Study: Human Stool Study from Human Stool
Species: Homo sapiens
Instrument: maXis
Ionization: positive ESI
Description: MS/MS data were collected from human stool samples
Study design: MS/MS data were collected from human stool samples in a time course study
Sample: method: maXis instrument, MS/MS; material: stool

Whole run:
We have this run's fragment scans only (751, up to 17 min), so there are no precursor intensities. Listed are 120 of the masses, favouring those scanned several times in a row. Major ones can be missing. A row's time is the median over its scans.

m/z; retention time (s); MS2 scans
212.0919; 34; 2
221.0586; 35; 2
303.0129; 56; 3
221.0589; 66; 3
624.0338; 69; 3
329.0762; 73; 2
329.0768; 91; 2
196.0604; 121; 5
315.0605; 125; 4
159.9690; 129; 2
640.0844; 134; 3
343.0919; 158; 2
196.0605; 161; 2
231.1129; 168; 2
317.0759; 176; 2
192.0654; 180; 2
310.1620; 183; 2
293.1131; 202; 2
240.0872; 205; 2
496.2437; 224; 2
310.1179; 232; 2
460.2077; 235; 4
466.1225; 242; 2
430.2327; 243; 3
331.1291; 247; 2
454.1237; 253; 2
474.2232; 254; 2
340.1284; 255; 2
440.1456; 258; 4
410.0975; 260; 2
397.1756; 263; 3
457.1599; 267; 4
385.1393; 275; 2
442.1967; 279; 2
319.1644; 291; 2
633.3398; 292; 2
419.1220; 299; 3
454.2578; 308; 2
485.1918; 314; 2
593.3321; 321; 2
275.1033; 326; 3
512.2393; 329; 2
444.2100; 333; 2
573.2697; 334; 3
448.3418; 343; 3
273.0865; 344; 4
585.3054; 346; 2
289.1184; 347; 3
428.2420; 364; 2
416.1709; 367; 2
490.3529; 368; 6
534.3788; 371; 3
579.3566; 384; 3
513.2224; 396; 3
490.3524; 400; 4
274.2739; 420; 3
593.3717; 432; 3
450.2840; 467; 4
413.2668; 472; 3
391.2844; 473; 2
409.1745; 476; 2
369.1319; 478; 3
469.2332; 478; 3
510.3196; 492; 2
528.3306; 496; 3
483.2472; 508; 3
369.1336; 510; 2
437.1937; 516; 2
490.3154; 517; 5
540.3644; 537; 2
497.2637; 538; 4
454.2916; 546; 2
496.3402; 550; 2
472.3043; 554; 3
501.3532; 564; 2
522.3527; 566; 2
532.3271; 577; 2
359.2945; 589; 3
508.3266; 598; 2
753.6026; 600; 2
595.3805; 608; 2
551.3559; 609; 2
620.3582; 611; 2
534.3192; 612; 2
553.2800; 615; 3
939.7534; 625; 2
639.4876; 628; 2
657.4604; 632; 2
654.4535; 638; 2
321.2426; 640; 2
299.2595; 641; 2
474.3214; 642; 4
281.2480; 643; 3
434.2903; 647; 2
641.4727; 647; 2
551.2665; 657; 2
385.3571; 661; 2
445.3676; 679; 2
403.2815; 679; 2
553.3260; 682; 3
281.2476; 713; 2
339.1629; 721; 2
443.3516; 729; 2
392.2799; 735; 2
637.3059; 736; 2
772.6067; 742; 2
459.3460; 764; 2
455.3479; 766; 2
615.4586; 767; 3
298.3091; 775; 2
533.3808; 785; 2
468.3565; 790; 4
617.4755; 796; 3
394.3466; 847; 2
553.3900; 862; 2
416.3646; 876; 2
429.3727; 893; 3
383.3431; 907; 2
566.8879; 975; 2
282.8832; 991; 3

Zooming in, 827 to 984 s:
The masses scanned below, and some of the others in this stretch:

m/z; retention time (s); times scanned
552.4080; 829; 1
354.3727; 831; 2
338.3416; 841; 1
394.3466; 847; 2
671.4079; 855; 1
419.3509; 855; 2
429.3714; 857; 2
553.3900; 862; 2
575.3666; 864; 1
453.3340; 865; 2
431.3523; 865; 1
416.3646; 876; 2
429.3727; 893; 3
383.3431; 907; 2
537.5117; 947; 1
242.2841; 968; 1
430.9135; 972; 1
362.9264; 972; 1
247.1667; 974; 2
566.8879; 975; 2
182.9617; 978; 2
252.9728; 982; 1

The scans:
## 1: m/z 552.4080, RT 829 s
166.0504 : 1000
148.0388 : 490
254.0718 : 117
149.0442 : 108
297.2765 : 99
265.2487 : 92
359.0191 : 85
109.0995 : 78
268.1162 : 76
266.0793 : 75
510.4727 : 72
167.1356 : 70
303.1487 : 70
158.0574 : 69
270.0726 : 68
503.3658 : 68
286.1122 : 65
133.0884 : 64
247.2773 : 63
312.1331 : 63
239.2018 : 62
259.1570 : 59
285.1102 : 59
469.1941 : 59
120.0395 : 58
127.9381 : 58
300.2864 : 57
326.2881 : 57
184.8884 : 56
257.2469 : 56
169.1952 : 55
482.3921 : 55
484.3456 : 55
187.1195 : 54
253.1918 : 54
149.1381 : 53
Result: Small ions: 169.1952 C12H25+, 149.1381 C5H17N4O+.

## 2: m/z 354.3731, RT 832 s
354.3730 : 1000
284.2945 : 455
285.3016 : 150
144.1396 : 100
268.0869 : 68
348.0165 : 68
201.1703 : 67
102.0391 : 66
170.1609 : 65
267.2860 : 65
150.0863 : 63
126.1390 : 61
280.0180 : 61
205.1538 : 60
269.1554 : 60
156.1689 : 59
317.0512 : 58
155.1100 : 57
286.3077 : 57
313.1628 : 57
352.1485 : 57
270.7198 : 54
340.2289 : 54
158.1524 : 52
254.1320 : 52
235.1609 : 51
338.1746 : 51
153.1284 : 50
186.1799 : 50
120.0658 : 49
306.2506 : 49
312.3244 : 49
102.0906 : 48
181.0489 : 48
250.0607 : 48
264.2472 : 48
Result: Tentative composition C23H48NO+.

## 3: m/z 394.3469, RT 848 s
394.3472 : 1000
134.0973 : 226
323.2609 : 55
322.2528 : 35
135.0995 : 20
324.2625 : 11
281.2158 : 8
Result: [M+H]+ of C28H43N, probably DODPA, CC(C)(C)CC(C)(C)c1ccc(Nc2ccc(C(C)(C)CC(C)(C)C)cc2)cc1. (p = 0.71). Class: Benzene and substituted derivatives.
Candidates for C28H43N [M+H]+, with the chance of each:
71% DODPA, CC(C)(C)CC(C)(C)c1ccc(Nc2ccc(C(C)(C)CC(C)(C)C)cc2)cc1
12% CCCCCC(C)(C)c1ccc(Nc2ccc(C(C)(C)CCCCC)cc2)cc1
4% CCC(C)(C)C(C)(C)c1ccc(Nc2ccc(C(C)(C)C(C)(C)CC)cc2)cc1
13% something else
Annotated peaks:
134.0973 = C9H12N+
322.2528 = C23H32N+ (C5H12 lost)
394.3472 = C28H44N+ precursor

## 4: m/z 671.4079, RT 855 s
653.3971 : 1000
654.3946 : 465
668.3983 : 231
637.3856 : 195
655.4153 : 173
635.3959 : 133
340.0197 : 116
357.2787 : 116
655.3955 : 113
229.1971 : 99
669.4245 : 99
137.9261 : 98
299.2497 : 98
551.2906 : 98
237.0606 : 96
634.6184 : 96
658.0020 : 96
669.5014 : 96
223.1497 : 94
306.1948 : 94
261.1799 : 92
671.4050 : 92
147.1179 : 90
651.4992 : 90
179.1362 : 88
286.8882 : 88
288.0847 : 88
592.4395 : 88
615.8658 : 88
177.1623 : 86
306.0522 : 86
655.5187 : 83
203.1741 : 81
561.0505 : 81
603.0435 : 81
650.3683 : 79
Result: Precursor loses H2O to 653.3971. Formula candidates: C41H53F2N4O2+, score 0.67. The first would be C41H52F2N4O2 as [M+H]+. If C41H53F2N4O2+: fragments: 654.3946 C41H50F2N3O2+, 653.3971 C41H51F2N4O+, 635.3959 C41H49F2N4+, 357.2787 C24H37O2+, 261.1799 C13H23F2N2O+, 237.0606 C10H7F2N4O+, 203.1741 C10H23N2O2+, 179.1362 C8H17F2N2+, 177.1623 C13H21+.

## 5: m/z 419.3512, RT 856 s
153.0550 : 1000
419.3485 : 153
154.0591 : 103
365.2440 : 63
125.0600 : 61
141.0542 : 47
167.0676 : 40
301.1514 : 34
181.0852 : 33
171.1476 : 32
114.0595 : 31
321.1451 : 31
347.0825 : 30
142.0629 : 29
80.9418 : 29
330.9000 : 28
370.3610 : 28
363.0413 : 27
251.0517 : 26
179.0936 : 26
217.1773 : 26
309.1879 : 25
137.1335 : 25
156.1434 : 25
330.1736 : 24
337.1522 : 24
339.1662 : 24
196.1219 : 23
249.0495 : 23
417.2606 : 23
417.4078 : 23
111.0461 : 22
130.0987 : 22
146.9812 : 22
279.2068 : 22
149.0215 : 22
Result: C27H47O3+; most likely C27H46O3 as [M+H]+. No structure assigned. A better scan would help confirm this. (p = 0.71).
Annotated peaks:
125.0600 = C7H9O2+
141.0542 = C7H9O3+
153.0550 = C8H9O3+
419.3485 = C27H47O3+ precursor

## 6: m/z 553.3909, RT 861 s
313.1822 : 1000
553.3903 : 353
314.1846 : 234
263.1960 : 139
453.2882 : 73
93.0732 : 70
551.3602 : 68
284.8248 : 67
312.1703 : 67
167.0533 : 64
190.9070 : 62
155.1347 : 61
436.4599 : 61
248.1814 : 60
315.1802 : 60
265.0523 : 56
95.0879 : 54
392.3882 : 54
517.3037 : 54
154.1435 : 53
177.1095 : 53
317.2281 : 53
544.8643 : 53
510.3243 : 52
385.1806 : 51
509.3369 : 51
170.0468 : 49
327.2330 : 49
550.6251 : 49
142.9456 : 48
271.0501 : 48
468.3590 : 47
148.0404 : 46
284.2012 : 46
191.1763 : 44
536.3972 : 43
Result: Tentative composition C35H53O5+. A better scan would help confirm this. (p = 0.77).
Candidates for C35H52O5 [M+H]+, with the chance of each:
10% 8-Hydroxyhyperforin 8,1-hemiacetal, CC(C)=CCCC1(C)C(CC=C(C)C)CC2(CC=C(C)C)C(=O)C3(CC=C(C)C)OC2(O)C1(C(=O)C(C)C)C3=O
90% something else
Annotated peaks:
313.1822 = C20H25O3+
317.2281 = C24H29+
327.2330 = C22H31O2+
553.3903 = C35H53O5+ precursor

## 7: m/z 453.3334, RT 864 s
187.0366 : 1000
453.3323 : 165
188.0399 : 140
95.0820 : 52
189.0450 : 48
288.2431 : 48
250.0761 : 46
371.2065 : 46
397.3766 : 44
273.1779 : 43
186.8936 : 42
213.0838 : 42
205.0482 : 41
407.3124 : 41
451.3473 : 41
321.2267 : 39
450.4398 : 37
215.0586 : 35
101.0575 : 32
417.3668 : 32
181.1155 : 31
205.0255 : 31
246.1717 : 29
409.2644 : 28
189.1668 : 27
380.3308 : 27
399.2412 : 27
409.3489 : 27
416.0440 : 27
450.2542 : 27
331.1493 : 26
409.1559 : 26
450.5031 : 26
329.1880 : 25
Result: Tentative composition C30H45O3+. A better scan would help confirm this. Much of the strong signal is not assigned to this ion.

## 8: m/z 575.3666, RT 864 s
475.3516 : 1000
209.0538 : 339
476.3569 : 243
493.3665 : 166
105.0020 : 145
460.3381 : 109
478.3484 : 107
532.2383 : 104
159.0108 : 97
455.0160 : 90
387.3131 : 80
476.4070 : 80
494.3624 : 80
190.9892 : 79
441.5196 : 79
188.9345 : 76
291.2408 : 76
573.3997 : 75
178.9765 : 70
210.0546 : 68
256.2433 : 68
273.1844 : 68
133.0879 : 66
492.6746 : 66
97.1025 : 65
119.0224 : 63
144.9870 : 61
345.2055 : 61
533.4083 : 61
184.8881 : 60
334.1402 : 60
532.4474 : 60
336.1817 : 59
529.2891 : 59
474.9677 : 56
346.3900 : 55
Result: Tentative composition C30H52N2NaO7+. (p = 0.57).
Annotated peaks:
97.1025 = C7H13+
190.9892 = C2H4N2NaO7+
387.3131 = C22H43O5+ (C8H9N2NaO2 lost)

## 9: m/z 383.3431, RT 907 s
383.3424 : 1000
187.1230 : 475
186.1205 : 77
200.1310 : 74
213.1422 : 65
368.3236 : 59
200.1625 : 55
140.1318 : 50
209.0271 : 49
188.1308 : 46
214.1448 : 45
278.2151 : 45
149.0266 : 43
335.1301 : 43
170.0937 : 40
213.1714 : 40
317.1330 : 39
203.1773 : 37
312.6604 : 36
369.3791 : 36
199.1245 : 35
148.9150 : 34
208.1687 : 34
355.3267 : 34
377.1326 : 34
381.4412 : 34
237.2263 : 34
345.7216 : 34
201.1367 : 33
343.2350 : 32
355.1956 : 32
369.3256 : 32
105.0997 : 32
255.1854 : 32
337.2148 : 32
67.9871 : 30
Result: Tentative composition C26H43N2+. A better scan would help confirm this. (p = 0.81).
Annotated peaks:
187.1230 = C12H15N2+ (C14H28 lost)
199.1245 = C13H15N2+ (C13H28 lost)
255.1854 = C17H23N2+ (C9H20 lost)
369.3256 = C25H41N2+ (CH2 lost)
383.3424 = C26H43N2+ precursor

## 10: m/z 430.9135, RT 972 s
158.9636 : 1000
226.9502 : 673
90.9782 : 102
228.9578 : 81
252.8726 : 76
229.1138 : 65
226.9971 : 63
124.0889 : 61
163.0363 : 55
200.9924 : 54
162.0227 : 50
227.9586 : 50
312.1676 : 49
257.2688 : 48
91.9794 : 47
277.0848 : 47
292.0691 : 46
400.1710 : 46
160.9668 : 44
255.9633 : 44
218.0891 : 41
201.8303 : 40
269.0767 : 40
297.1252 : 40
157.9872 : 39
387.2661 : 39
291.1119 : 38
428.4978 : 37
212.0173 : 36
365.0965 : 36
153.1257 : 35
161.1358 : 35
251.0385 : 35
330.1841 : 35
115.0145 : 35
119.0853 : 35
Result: Reads as salt cluster ion. A better scan would help confirm this. (p = 0.70)

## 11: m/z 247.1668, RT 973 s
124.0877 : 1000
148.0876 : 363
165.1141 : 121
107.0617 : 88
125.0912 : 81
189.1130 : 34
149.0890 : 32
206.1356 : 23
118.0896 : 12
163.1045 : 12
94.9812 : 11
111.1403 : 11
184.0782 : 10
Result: Tentative composition C12H19N6+. (p = 0.74).
Annotated peaks:
107.0617 = C6H7N2+ (C6H12N4 lost)
124.0877 = C6H10N3+ (C6H9N3 lost)
148.0876 = C8H10N3+ (C4H9N3 lost)
165.1141 = C8H13N4+ (C4H6N2 lost)

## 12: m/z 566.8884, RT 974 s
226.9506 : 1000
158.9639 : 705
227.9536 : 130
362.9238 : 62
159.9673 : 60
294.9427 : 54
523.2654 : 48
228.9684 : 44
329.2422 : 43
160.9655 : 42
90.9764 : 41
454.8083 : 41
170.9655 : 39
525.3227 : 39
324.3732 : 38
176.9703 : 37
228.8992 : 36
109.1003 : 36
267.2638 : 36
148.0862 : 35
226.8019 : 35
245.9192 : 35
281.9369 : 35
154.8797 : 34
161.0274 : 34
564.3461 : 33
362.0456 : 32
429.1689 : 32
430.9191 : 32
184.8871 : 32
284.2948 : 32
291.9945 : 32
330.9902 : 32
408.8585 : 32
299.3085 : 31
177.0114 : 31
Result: Reads as salt cluster ion. (p = 0.86)

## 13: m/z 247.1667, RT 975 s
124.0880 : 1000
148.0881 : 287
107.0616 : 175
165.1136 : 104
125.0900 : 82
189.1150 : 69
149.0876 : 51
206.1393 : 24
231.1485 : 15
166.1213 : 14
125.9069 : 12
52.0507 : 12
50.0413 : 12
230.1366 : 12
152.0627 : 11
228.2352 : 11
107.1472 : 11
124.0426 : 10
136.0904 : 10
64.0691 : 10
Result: Tentative composition C12H19N6+. (p = 0.74).
Annotated peaks:
107.0616 = C6H7N2+ (C6H12N4 lost)
124.0880 = C6H10N3+ (C6H9N3 lost)
148.0881 = C8H10N3+ (C4H9N3 lost)
165.1136 = C8H13N4+ (C4H6N2 lost)
189.1150 = C10H13N4+ (C2H6N2 lost)

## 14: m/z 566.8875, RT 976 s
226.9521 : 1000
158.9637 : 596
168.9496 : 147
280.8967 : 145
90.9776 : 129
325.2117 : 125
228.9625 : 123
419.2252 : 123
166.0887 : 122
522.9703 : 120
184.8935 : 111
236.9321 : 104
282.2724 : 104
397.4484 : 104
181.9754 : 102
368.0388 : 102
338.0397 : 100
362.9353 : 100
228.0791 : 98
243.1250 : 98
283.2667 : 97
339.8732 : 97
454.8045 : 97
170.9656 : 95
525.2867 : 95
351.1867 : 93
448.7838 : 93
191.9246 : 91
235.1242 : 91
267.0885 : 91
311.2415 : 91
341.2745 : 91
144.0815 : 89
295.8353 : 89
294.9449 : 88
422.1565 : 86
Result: Reads as salt cluster ion. A better scan would help confirm this. (p = 0.84)

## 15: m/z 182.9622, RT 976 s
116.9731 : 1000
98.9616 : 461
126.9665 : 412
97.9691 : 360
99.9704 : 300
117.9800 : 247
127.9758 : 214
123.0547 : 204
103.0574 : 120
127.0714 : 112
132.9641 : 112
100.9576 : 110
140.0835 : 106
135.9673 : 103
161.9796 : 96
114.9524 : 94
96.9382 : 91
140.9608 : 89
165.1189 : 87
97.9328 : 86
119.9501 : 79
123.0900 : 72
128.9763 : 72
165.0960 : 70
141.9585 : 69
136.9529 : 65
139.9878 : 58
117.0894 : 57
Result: Reads as inorganic or metal-containing ion. (p = 0.80)

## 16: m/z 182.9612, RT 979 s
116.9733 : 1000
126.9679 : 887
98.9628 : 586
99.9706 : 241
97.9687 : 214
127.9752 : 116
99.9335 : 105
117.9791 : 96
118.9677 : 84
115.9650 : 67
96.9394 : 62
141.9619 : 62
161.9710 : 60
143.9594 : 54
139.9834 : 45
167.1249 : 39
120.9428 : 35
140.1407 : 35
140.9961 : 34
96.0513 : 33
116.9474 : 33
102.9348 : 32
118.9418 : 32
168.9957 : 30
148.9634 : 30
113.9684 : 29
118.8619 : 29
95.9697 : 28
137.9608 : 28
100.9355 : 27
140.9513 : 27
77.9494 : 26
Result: Reads as inorganic or metal-containing ion. (p = 0.80)

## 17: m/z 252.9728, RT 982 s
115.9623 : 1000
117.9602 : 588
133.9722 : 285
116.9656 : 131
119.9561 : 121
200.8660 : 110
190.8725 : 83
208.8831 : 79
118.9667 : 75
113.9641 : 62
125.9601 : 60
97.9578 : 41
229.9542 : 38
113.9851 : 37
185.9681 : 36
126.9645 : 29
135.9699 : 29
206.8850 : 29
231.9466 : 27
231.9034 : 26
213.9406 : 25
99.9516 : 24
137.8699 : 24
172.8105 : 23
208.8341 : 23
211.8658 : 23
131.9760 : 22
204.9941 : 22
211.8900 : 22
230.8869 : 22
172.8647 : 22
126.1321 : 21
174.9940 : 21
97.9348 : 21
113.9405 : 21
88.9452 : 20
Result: Reads as inorganic or metal-containing ion. (p = 0.80)

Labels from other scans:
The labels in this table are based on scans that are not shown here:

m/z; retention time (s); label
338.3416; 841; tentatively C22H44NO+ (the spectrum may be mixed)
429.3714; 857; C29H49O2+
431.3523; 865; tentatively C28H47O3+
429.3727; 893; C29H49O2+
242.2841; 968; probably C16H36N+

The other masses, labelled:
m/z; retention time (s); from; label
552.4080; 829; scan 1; not assigned
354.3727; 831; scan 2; tentatively C23H48NO+
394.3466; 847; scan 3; likely DODPA, C28H43N [M+H]+, usually a lab contaminant
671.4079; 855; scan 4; not assigned
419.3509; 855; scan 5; probably C27H46O3 [M+H]+
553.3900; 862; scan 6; tentatively C35H53O5+
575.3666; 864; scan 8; tentatively C30H52N2NaO7+
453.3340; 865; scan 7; tentatively C30H45O3+ (the spectrum may be mixed)
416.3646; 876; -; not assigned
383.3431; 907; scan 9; tentatively C26H43N2+
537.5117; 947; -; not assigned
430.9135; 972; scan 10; probably a salt cluster ion
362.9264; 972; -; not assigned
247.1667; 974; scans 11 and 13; tentatively C12H19N6+
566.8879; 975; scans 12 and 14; probably a salt cluster ion
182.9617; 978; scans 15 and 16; probably an inorganic or metal-containing ion
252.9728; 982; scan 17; probably an inorganic or metal-containing ion